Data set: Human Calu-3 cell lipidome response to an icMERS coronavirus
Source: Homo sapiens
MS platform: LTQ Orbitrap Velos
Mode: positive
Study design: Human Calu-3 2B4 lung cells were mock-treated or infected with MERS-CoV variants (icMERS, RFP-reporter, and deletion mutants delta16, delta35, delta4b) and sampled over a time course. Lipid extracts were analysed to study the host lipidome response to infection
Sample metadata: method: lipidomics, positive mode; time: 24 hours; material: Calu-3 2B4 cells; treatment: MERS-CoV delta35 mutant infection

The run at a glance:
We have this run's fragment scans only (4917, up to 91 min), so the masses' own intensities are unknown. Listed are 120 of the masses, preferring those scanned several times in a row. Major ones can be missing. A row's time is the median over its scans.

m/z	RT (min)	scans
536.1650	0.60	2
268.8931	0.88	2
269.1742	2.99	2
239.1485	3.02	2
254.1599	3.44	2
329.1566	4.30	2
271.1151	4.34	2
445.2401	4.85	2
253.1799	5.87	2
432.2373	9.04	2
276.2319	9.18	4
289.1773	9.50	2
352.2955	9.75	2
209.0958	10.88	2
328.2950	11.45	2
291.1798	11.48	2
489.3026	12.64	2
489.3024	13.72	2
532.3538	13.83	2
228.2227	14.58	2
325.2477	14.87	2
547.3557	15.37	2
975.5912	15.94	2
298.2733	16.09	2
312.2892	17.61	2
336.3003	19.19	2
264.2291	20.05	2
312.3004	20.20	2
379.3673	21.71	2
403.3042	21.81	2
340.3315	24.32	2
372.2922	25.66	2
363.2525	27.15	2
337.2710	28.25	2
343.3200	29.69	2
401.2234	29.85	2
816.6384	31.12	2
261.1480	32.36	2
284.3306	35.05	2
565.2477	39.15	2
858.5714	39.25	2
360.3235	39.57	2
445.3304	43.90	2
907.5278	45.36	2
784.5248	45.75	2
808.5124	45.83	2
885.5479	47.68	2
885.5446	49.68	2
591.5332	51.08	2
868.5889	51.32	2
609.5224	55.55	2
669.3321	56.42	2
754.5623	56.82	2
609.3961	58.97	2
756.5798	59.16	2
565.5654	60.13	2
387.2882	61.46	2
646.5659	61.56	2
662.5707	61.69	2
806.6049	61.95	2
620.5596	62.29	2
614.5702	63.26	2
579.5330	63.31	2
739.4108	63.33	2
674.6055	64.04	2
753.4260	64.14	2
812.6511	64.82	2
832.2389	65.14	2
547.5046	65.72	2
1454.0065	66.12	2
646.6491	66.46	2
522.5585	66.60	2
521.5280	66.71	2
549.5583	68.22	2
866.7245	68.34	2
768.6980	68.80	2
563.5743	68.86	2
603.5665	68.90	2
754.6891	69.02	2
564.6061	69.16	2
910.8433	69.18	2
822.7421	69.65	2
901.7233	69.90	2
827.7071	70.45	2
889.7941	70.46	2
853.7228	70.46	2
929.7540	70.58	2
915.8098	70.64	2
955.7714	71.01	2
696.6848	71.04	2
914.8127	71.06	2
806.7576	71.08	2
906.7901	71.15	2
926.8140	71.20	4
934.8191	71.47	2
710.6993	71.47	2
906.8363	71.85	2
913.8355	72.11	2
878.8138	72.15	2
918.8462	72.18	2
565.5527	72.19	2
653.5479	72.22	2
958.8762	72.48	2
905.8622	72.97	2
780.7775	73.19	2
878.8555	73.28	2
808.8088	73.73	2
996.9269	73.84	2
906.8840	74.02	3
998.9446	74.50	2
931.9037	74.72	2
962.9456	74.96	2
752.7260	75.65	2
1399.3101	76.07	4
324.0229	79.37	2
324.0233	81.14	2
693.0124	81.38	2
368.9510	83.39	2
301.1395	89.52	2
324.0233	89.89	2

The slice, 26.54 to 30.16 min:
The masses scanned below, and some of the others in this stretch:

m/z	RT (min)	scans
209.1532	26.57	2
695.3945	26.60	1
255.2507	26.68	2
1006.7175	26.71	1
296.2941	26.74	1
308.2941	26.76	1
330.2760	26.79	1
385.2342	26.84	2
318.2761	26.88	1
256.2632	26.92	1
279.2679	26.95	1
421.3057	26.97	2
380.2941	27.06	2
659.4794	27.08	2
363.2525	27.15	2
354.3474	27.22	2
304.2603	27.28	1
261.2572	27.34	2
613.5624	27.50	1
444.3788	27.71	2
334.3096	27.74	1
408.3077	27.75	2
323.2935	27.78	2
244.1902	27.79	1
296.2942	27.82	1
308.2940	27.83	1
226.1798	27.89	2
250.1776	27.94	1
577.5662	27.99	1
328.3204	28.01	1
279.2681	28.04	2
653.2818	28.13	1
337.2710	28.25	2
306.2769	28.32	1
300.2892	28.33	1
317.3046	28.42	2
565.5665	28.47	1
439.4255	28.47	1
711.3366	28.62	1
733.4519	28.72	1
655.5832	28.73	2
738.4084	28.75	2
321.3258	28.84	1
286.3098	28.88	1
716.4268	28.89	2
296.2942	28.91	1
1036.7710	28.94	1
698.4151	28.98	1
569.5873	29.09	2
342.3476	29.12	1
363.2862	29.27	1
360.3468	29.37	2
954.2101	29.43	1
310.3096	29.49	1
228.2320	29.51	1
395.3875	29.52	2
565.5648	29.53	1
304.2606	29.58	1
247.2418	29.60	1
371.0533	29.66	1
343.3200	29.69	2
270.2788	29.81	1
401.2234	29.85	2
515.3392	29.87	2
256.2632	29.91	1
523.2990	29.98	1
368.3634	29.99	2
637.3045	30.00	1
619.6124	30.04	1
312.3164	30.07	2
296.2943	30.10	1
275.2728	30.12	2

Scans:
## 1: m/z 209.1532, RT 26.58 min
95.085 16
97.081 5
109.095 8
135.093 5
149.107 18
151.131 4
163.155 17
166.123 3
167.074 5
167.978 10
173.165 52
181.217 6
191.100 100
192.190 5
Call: Composition C13H21O2+; not identified further. A better scan would help confirm this. Some main peaks are unassigned, so the spectrum may be mixed.

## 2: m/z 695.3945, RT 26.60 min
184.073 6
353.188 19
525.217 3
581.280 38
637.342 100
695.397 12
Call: Ranked ion formulas (unconfirmed): C32H59N2O14+ 0.26.

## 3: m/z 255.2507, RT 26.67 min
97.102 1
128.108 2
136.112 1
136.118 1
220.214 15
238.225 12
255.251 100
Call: Composition C16H32NO+; not identified further. The selected precursor is its M+1 isotope peak.

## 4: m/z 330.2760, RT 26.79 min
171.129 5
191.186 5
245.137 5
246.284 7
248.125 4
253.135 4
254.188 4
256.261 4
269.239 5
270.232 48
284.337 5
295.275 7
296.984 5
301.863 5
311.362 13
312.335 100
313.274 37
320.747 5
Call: Composition C20H37NNaO+; not identified further. Another ion of the same compound would help confirm this.

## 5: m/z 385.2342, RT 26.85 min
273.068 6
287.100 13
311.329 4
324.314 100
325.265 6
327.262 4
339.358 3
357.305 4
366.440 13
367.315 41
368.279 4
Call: Composition C22H34NaO4+; not identified further. A better scan would help confirm this. Some main peaks are unassigned, so the spectrum may be mixed.

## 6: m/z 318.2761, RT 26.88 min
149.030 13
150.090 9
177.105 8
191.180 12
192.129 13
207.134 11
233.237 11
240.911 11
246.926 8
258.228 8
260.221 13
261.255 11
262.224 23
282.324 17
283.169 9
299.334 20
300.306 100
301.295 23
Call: Ion formula probably C19H37NNaO+. Another ion of the same compound would help confirm this. Some main peaks are unassigned, so the spectrum may be mixed.

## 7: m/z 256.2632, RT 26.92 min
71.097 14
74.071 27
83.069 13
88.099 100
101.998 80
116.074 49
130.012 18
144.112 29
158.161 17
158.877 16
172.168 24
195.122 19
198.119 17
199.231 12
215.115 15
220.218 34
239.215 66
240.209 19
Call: Ion formula probably C16H34NO+. A better scan would help confirm this. Some main peaks are unassigned, so the spectrum may be mixed.

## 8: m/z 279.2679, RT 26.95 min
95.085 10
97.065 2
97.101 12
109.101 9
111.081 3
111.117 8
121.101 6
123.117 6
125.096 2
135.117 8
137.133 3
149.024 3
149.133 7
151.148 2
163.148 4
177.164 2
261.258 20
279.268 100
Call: Tentatively the lipid FA 19:1 (C19H36O2, [M+H-H2O]+).
Peaks:
95.085 = C7H11+
97.065 = C6H9O+
97.101 = C7H13+
109.101 = C8H13+
111.081 = C7H11O+
111.117 = C8H15+
121.101 = C9H13+
123.117 = C9H15+
125.096 = C8H13O+
135.117 = C10H15+
137.133 = C10H17+
149.133 = C11H17+
151.148 = C11H19+
163.148 = C12H19+
177.164 = C13H21+
261.258 = C19H33+ (H2O lost)
279.268 = C19H35O+ (precursor)

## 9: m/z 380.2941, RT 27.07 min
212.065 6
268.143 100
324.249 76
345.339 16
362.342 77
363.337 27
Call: Composition C26H38NO+; not identified further. A better scan would help confirm this. Some main peaks are unassigned, so the spectrum may be mixed.

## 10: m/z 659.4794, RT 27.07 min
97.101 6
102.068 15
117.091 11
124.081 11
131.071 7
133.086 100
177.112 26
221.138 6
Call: Low-mass fragments fit 133.086 C6H13O3+, 131.071 C6H11O3+, 117.091 C6H13O2+, 97.101 C7H13+.

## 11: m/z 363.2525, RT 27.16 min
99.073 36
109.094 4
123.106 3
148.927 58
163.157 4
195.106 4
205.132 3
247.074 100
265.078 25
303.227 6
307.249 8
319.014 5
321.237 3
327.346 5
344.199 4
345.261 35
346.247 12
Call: Composition C22H35O4+; not identified further. A better scan would help confirm this. Some main peaks are unassigned, so the spectrum may be mixed.

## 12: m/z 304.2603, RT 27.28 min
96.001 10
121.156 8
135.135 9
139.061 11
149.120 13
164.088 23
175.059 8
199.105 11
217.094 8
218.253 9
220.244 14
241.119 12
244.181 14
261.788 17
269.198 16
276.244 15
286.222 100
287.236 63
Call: Composition C18H35NNaO+; not identified further. Another ion of the same compound would help confirm this. Some main peaks are unassigned, so the spectrum may be mixed.

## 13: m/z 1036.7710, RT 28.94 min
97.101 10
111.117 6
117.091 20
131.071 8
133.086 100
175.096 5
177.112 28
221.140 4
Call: Ion C52H110NO18+, likely [M+NH4]+ of C52H106O18; structure open.
Structure candidates for C52H106O18 [M+NH4]+, most likely first:
CCCCCCCCCCCCCCCCCCOCCOCCOCCOCCOCCOCCOCCOCCOCCOCCOCCOCCOCCOCCOCCOCCOCCO: 48%
other: 52%
Peaks:
97.101 = C7H13+
111.117 = C8H15+
117.091 = C6H13O2+
131.071 = C6H11O3+
133.086 = C6H13O3+
175.096 = C8H15O4+
177.112 = C8H17O4+

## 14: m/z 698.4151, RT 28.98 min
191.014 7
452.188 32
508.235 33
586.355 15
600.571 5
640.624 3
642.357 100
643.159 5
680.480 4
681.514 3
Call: Ranked ion formulas (unconfirmed): C42H56N3O6+ 0.08. Precursor loses C4H8 to 642.357.

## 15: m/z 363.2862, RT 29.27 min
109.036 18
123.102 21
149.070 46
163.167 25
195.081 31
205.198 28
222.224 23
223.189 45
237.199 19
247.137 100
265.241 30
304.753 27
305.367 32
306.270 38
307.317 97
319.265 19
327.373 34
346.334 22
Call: Unknown.

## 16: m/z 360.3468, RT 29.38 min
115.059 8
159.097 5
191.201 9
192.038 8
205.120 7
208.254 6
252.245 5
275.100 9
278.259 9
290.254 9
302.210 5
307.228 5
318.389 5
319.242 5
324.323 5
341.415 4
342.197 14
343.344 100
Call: Ion formula probably C21H46NO3+.

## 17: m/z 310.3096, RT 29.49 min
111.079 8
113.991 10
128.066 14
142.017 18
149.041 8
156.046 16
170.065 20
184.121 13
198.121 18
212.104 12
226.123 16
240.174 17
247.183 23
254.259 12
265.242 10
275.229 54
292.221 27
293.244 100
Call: Ion formula probably C20H40NO+. A better scan would help confirm this. Some main peaks are unassigned, so the spectrum may be mixed.

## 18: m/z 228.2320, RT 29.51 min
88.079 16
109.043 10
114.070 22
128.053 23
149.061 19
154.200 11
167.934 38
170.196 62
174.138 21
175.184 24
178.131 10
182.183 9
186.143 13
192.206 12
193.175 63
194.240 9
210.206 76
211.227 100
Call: Ion formula probably C14H30NO+. A better scan would help confirm this. Some main peaks are unassigned, so the spectrum may be mixed.

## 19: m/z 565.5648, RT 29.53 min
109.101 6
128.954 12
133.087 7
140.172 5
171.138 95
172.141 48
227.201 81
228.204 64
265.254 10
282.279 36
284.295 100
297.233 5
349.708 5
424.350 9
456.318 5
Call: Ion formula probably C36H73N2O2+.
Peaks:
109.101 = C8H13+
171.138 = C10H19O2+
227.201 = C14H27O2+
265.254 = C18H33O+
282.279 = C18H36NO+
284.295 = C18H38NO+

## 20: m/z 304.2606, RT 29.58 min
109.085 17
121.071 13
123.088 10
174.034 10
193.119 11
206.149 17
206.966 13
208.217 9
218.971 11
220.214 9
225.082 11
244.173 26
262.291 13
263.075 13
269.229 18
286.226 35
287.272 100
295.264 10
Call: Composition C18H35NNaO+; not identified further. Another ion of the same compound would help confirm this. Some main peaks are unassigned, so the spectrum may be mixed.

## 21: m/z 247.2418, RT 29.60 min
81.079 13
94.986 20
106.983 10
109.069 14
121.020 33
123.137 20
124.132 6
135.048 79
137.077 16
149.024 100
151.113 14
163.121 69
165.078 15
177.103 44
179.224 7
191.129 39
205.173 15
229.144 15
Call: Composition C18H31+; not identified further. A better scan would help confirm this. Some main peaks are unassigned, so the spectrum may be mixed.

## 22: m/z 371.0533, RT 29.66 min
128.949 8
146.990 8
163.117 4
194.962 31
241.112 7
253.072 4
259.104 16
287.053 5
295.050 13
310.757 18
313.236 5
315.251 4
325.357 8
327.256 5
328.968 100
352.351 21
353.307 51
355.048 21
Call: Likely metal adduct ion. A better scan would help confirm this.

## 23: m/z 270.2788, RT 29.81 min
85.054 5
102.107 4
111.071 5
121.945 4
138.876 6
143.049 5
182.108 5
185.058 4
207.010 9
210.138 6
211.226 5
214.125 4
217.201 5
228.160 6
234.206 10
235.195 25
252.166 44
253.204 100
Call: Ion formula probably C17H36NO+. A better scan would help confirm this. Some main peaks are unassigned, so the spectrum may be mixed.

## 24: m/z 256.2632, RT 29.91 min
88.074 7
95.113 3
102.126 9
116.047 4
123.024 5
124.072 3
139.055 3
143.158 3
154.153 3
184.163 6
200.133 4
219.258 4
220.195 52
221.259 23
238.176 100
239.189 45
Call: Ion formula probably C16H34NO+. A better scan would help confirm this. Some main peaks are unassigned, so the spectrum may be mixed.

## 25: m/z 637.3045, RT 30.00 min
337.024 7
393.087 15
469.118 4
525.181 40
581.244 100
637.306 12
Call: Ranked ion formulas (unconfirmed): C29H49O15+ 0.85. If right, neutral C29H48O15, [M+H]+. Under C29H49O15+: fragment formulas: 581.244 C25H41O15+, 525.181 C21H33O15+, 469.118 C17H25O15+, 393.087 C11H21O15+. Precursor loses C4H8 to 581.244.

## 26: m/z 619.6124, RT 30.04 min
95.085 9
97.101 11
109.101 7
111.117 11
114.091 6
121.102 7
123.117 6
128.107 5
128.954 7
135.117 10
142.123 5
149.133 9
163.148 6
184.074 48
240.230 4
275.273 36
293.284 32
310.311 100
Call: Possibly a dimer of the ion at 310.311. Low-mass fragments fit 163.148 C12H19+, 149.133 C11H17+, 135.117 C10H15+, 128.107 C7H14NO+, 123.117 C9H15+, 121.102 C9H13+, 114.091 C6H12NO+, 111.117 C8H15+, 109.101 C8H13+, 97.101 C7H13+, 95.085 C7H11+.

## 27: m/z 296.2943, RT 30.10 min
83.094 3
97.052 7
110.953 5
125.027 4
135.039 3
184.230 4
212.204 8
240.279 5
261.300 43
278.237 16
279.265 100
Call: Composition C19H38NO+; not identified further. A better scan would help confirm this.

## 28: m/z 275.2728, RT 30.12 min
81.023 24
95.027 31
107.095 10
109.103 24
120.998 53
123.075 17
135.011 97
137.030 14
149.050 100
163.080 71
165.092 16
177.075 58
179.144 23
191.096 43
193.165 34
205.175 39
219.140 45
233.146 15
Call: Composition C20H35+; not identified further. A better scan would help confirm this. Some main peaks are unassigned, so the spectrum may be mixed.

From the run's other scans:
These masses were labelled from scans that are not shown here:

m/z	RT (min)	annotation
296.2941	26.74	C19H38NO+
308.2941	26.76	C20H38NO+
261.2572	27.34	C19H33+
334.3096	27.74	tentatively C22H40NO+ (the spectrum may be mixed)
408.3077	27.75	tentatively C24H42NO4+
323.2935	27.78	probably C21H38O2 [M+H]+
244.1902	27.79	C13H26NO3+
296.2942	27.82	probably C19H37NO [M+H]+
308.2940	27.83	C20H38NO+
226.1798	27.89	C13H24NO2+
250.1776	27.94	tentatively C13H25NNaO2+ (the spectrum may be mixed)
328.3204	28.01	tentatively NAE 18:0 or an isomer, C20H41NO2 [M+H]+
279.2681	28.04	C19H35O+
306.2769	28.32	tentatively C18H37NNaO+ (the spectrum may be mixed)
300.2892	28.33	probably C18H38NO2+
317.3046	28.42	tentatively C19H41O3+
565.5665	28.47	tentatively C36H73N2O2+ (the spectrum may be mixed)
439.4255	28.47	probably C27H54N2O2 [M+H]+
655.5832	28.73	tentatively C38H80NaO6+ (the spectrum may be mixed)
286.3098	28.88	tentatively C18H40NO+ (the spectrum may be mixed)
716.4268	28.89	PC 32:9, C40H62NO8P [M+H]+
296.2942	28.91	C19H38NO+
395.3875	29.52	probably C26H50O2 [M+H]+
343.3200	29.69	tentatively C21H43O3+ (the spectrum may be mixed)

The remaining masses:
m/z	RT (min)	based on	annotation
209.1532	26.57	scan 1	probably C13H21O2+ (the spectrum may be mixed)
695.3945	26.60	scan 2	no label
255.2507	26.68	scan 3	perhaps an isotope peak of C16H32NO+
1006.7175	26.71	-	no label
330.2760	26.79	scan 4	probably C20H37NNaO+
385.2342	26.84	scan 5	probably C22H34NaO4+ (the spectrum may be mixed)
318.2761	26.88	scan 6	tentatively C19H37NNaO+ (the spectrum may be mixed)
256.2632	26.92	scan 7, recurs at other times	tentatively C16H34NO+ (the spectrum may be mixed) (perhaps background, or a peak's tail)
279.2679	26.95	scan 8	tentatively FA 19:1, C19H36O2 [M+H-H2O]+
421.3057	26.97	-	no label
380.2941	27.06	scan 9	probably C26H38NO+ (the spectrum may be mixed)
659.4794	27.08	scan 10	no label
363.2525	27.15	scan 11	probably C22H35O4+ (the spectrum may be mixed)
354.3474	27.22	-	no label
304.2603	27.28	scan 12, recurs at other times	probably C18H35NNaO+ (the spectrum may be mixed) (perhaps background, or a peak's tail)
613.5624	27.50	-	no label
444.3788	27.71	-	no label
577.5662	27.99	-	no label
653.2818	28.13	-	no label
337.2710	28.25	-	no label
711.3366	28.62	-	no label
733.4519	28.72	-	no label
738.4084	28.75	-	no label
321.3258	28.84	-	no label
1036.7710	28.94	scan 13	probably C52H106O18 [M+NH4]+
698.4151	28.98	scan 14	no label
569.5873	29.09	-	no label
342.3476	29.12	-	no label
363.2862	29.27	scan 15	no label
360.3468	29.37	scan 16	tentatively C21H46NO3+
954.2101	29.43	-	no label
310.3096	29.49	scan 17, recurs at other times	tentatively C20H40NO+ (the spectrum may be mixed) (perhaps background, or a peak's tail)
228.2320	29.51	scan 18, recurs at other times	tentatively C14H30NO+ (the spectrum may be mixed) (perhaps background, or a peak's tail)
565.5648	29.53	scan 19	tentatively C36H73N2O2+
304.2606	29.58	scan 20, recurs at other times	probably C18H35NNaO+ (the spectrum may be mixed) (perhaps background, or a peak's tail)
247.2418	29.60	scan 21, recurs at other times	probably C18H31+ (the spectrum may be mixed) (perhaps background, or a peak's tail)
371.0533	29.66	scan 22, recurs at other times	probably a metal adduct ion (perhaps background, or a peak's tail)
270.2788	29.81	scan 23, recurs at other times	tentatively C17H36NO+ (the spectrum may be mixed) (perhaps background, or a peak's tail)
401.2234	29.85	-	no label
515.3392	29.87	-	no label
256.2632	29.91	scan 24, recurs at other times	tentatively C16H34NO+ (the spectrum may be mixed) (perhaps background, or a peak's tail)
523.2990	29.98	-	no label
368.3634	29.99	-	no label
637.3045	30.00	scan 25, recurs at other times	no label (perhaps background, or a peak's tail)
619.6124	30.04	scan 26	no label
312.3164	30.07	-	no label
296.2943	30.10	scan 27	probably C19H38NO+
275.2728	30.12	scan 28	probably C20H35+ (the spectrum may be mixed)